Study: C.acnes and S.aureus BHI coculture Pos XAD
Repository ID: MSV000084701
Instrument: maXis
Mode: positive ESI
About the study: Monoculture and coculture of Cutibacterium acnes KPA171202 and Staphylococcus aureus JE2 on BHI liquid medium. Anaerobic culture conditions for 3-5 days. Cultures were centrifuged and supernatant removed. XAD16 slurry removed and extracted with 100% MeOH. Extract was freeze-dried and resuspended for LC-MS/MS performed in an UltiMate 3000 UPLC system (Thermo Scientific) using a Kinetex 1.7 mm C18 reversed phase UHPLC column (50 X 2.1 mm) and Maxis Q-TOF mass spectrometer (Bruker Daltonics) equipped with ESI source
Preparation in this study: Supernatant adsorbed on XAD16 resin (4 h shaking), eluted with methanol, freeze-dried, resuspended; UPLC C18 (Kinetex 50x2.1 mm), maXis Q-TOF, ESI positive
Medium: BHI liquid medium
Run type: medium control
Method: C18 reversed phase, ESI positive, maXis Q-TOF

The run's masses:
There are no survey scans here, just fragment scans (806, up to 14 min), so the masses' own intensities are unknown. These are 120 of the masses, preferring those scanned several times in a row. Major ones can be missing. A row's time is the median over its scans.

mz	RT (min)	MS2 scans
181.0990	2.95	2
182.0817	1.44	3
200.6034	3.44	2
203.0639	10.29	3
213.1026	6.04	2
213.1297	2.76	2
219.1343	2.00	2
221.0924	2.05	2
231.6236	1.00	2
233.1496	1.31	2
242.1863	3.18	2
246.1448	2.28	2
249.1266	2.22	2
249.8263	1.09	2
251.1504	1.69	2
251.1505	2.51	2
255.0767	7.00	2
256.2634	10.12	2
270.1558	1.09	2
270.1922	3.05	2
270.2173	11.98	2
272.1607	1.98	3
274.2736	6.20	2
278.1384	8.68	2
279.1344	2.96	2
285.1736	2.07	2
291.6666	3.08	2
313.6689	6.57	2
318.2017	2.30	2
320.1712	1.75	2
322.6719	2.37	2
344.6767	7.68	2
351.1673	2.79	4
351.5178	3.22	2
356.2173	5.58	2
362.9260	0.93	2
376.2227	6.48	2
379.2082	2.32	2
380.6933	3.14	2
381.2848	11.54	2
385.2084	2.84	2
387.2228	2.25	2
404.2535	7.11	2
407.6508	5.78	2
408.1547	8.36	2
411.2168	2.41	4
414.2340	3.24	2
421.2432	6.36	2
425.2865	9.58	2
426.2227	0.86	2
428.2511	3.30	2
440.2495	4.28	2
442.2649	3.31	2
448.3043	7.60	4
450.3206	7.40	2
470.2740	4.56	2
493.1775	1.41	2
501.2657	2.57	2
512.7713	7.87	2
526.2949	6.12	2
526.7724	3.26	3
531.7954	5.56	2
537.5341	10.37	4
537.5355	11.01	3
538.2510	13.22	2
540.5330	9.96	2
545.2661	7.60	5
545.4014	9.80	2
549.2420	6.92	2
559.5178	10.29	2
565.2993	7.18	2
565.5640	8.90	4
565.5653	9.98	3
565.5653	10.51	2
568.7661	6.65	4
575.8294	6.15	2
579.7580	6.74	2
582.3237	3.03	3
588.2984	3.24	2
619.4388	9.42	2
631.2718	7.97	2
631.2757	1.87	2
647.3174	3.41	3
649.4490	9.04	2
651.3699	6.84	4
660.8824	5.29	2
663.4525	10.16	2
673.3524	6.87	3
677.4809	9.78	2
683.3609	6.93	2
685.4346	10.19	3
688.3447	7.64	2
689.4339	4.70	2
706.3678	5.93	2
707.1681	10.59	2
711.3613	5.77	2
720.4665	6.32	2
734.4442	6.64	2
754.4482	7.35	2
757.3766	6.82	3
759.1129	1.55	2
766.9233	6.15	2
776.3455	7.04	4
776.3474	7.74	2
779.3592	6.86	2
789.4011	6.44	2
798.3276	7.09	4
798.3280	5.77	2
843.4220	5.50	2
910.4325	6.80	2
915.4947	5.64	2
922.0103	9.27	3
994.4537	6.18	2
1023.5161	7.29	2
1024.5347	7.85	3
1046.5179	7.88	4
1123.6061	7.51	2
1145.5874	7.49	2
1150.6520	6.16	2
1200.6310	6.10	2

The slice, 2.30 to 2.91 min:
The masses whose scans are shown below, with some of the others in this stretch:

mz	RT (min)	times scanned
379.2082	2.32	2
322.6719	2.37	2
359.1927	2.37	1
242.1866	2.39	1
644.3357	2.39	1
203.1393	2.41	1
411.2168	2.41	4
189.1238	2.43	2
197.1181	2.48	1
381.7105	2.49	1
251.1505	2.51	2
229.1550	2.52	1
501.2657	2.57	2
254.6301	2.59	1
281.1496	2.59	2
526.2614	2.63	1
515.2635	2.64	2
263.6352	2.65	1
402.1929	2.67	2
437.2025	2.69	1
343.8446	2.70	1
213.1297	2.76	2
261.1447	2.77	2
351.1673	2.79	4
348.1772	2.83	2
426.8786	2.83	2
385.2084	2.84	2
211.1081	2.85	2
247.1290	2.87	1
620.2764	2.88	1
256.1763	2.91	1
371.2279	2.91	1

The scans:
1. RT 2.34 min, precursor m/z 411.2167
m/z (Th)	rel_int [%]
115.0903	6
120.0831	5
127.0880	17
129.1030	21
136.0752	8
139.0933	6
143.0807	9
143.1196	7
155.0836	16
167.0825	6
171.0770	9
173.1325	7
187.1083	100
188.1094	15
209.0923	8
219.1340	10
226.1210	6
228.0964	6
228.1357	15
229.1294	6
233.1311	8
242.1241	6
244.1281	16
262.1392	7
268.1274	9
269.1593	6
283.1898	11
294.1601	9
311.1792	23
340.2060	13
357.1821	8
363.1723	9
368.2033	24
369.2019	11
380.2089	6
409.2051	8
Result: Fragments with one fitting formula: 171.0770 C7H11N2O3+, 167.0825 C8H11N2O2+, 129.1030 C6H13N2O+, 127.0880 C6H11N2O+.

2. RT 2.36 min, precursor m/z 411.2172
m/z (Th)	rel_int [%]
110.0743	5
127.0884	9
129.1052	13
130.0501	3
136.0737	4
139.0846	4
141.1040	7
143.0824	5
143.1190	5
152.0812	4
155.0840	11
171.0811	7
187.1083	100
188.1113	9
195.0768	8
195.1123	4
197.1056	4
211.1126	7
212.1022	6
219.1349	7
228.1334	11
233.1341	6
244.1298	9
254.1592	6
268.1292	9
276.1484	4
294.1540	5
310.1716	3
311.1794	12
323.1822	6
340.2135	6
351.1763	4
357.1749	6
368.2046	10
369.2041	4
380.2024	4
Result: Fragments with one fitting formula: 143.1190 C7H15N2O+, 143.0824 C6H11N2O2+.

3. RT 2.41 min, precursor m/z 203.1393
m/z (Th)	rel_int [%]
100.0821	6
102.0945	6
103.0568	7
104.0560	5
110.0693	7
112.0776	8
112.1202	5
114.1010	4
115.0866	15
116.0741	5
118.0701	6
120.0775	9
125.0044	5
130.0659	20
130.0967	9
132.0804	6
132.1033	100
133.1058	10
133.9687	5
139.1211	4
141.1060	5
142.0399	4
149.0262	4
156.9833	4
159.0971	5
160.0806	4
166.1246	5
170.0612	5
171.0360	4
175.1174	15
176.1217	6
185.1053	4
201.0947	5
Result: Fragments with one fitting formula: 132.1033 C6H14NO2+, 115.0866 C5H11N2O+.

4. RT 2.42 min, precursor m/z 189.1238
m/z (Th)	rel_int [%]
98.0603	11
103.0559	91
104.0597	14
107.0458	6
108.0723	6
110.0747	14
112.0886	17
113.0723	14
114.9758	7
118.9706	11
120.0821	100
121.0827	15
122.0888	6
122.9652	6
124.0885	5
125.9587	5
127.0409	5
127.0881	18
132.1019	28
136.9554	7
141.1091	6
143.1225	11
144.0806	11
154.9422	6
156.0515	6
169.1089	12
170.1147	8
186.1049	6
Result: Ion formula probably C8H17N2O3+. This scan alone may not settle the call.

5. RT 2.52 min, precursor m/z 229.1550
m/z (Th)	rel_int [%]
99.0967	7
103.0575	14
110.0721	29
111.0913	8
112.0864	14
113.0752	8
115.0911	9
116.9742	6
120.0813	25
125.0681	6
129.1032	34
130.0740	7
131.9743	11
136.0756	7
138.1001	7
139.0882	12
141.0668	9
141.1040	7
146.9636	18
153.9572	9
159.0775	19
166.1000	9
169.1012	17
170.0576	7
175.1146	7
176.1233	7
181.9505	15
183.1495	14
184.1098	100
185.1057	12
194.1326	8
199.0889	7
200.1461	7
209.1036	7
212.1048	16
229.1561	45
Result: Fragments with one fitting formula: 159.0775 C6H11N2O3+, 141.0668 C6H9N2O2+, 129.1032 C6H13N2O+. Tentative formulas, best first: C11H21N2O3+ 0.27.

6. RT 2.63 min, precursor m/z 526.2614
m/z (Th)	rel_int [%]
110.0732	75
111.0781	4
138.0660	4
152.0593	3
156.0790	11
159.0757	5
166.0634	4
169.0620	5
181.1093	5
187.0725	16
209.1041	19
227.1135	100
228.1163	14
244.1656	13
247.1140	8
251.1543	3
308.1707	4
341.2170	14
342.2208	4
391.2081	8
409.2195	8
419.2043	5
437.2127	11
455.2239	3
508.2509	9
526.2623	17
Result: [M+H]+ of C22H35N7O8; a weak lead is CC(C)CC(NC(=O)CNC(=O)C(N)CCC(=O)O)C(=O)NC(Cc1cnc[nH]1)C(=O)NC(C)C(=O)O or something close to it. Estimated probability 0.52. Class: Polypeptides.
Assigned peaks: 169.0620 = C7H9N2O3+ | 181.1093 = C8H13N4O+ | 187.0725 = C7H11N2O4+ | 209.1041 = C9H13N4O2+ | 227.1135 = C8H19O7+ | 341.2170 = C11H29N6O6+ | 419.2043 = C19H27N6O5+ | 526.2623 = C22H36N7O8+ precursor
Structure candidates for C22H35N7O8 [M+H]+, most likely first: CC(C)CC(NC(=O)CNC(=O)C(N)CCC(=O)O)C(=O)NC(Cc1cnc[nH]1)C(=O)NC(C)C(=O)O, p=0.24 | CCC(C)C(NC(=O)CNC(=O)C(N)CCC(=O)O)C(=O)NC(Cc1cnc[nH]1)C(=O)NC(C)C(=O)O (in silico), p=0.03 | not listed, p=0.73

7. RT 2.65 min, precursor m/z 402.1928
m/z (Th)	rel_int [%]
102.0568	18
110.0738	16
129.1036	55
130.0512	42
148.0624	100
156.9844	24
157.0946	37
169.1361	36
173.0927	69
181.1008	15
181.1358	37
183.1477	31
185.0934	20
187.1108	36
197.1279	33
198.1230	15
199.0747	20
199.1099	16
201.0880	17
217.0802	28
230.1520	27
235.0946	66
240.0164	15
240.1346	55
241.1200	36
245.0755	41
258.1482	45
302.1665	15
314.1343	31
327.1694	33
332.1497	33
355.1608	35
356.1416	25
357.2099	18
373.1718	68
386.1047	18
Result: Fragments with one fitting formula: 173.0927 C7H13N2O3+, 148.0624 C6H6N5+, 130.0512 C5H8NO3+, 129.1036 C6H13N2O+.

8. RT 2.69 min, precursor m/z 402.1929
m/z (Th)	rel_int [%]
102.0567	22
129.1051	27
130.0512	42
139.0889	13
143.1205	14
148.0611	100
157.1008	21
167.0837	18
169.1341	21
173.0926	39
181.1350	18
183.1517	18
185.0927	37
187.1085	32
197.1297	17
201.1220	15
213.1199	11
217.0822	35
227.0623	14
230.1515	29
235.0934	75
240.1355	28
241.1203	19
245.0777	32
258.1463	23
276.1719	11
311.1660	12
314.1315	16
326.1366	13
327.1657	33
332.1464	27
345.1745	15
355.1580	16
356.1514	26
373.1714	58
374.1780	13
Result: Fragments with one fitting formula: 173.0926 C7H13N2O3+, 130.0512 C5H8NO3+.

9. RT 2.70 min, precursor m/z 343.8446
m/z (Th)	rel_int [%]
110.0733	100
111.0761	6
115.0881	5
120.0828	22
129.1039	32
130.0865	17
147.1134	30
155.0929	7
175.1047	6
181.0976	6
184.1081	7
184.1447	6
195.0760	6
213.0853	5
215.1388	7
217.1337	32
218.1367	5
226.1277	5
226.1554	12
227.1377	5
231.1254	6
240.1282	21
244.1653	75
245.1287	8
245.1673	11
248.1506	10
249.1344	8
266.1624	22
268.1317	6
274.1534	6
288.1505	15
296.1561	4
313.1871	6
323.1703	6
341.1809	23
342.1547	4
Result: No annotation.

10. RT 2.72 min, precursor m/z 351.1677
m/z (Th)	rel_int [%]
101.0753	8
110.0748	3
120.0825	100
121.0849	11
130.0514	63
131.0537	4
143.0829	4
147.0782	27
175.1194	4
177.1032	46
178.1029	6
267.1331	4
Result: Ion formula C16H23N4O5+; adduct and structure open. Estimated probability 0.97.
Assigned peaks: 130.0514 = C5H8NO3+ | 143.0829 = C6H11N2O2+ | 147.0782 = C5H11N2O3+ | 177.1032 = C10H13N2O+

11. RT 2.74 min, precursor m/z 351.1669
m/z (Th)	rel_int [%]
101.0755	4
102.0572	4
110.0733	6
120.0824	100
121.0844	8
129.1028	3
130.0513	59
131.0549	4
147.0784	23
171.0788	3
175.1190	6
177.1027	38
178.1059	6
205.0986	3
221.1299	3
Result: [M+H]+ of C16H22N4O5; a weak lead is Gly-Phe-Gln, NCC(=O)NC(Cc1ccccc1)C(=O)NC(CCC(N)=O)C(=O)O or something close to it. Estimated probability 0.69.
Assigned peaks: 120.0824 = C8H10N+ | 130.0513 = C5H8NO3+ | 175.1190 = C6H15N4O2+ | 177.1027 = C10H13N2O+

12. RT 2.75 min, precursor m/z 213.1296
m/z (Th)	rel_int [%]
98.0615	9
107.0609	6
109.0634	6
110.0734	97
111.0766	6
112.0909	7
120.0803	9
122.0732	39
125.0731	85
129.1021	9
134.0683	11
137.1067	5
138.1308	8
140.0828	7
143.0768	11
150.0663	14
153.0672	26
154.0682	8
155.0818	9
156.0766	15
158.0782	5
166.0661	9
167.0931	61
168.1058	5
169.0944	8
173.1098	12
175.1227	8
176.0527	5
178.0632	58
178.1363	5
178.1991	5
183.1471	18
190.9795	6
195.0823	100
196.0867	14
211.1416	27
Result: Unassigned.

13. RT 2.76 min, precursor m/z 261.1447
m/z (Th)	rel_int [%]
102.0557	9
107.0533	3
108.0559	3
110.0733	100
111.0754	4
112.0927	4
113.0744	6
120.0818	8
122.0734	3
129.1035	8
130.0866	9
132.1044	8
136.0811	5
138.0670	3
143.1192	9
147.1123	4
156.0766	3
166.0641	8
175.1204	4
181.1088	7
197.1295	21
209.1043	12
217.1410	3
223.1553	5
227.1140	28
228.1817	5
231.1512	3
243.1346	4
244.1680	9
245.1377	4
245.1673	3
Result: Ion C11H21N2O5+, likely [M+H]+ of C11H20N2O5; structure open. This scan alone may not settle the call. Estimated probability 0.76.
Assigned peaks: 102.0557 = C4H8NO2+ | 120.0818 = C8H10N+ | 129.1035 = C6H13N2O+ | 130.0866 = C6H12NO2+ | 143.1192 = C7H15N2O+ | 181.1088 = C7H17O5+ | 197.1295 = C10H17N2O2+ | 243.1346 = C11H19N2O4+

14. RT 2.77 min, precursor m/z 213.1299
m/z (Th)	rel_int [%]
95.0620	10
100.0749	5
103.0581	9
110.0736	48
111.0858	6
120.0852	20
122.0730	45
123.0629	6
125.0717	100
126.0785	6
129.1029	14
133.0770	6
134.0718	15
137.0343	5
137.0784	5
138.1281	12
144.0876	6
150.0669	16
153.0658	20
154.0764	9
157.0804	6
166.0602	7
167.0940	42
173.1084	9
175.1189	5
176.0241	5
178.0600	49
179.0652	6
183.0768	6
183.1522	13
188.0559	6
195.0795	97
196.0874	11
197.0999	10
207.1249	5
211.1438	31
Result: Fragments with one fitting formula: 138.1281 C9H16N+.

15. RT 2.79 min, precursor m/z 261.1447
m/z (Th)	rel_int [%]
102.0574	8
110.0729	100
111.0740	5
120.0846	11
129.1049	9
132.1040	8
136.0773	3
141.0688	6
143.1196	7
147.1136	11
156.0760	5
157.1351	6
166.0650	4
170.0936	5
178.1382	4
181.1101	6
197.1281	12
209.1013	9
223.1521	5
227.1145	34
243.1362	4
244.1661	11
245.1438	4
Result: Ion C11H21N2O5+, likely [M+H]+ of C11H20N2O5; structure open. Estimated probability 0.76. Class: Carboxylic acids and derivatives. This scan alone may not settle the call.
Assigned peaks: 143.1196 = C7H15N2O+ | 147.1136 = C6H15N2O2+ | 157.1351 = C8H17N2O+ | 243.1362 = C11H19N2O4+

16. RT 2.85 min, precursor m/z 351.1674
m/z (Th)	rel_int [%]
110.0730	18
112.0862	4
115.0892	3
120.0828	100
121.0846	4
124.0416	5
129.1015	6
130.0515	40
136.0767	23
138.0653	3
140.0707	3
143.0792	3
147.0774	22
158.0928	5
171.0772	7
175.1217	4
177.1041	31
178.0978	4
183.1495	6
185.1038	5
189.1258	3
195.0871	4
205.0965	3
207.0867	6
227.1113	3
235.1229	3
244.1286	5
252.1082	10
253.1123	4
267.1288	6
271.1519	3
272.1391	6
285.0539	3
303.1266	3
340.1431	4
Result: Ion formula C16H23N4O5+; adduct and structure open. Estimated probability 0.94.
Assigned peaks: 130.0515 = C5H8NO3+ | 136.0767 = C8H10NO+ | 147.0774 = C5H11N2O3+ | 158.0928 = C6H12N3O2+ | 171.0772 = C7H11N2O3+ | 177.1041 = C10H13N2O+ | 178.0978 = C9H12N3O+ | 183.1495 = C10H19N2O+ | 185.1038 = C7H13N4O2+

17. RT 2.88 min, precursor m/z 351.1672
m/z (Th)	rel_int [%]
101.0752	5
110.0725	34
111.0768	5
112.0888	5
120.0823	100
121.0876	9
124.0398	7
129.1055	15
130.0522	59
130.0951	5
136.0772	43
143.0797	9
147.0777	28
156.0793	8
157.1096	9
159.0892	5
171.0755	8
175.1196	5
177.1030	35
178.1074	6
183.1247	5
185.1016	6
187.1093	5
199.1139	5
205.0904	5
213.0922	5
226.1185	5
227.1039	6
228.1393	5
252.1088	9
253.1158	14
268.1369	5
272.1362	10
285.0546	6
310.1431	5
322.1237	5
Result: [M+H]+ of C16H22N4O5; a weak lead is Gly-Phe-Gln, NCC(=O)NC(Cc1ccccc1)C(=O)NC(CCC(N)=O)C(=O)O or something close to it. Estimated probability 0.51.
Assigned peaks: 110.0725 = C5H8N3+ | 120.0823 = C8H10N+ | 124.0398 = C6H6NO2+ | 136.0772 = C8H10NO+ | 147.0777 = C5H11N2O3+ | 157.1096 = C6H13N4O+ | 159.0892 = C5H11N4O2+ | 175.1196 = C6H15N4O2+ | 177.1030 = C10H13N2O+ | 183.1247 = C8H15N4O+ | 187.1093 = C8H15N2O3+ | 213.0922 = C14H13O2+ | 227.1039 = C10H15N2O4+ | 228.1393 = C15H18NO+
Structure candidates for C16H22N4O5 [M+H]+, most likely first: Gly-Phe-Gln, NCC(=O)NC(Cc1ccccc1)C(=O)NC(CCC(N)=O)C(=O)O, p=0.35 | not listed, p=0.65

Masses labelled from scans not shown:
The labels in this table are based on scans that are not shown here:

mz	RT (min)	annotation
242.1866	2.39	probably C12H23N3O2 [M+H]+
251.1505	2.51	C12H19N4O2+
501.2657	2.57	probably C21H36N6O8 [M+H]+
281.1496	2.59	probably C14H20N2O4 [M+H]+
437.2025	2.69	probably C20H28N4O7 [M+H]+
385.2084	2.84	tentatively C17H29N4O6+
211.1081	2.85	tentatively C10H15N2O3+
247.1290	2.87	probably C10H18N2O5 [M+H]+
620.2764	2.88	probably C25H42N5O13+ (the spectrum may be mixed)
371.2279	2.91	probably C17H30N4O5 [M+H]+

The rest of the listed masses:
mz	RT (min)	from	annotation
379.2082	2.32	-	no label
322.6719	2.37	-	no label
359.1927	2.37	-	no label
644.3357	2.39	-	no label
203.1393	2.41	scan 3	no label
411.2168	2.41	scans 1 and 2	no label
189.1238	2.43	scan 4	tentatively C8H17N2O3+
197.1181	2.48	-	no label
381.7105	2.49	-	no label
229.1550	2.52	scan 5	no label
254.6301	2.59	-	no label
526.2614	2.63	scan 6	tentatively CC(C)CC(NC(=O)CNC(=O)C(N)CCC(=O)O)C(=O)NC(Cc1cnc[nH]1)C(=O)NC(C)C(=O)O or an isomer, C22H35N7O8 [M+H]+
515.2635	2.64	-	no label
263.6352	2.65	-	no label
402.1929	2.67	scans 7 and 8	no label
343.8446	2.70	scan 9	no label
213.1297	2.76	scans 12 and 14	no label
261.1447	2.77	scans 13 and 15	probably C11H20N2O5 [M+H]+
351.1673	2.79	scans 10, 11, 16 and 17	tentatively Gly-Phe-Gln or an isomer, C16H22N4O5 [M+H]+
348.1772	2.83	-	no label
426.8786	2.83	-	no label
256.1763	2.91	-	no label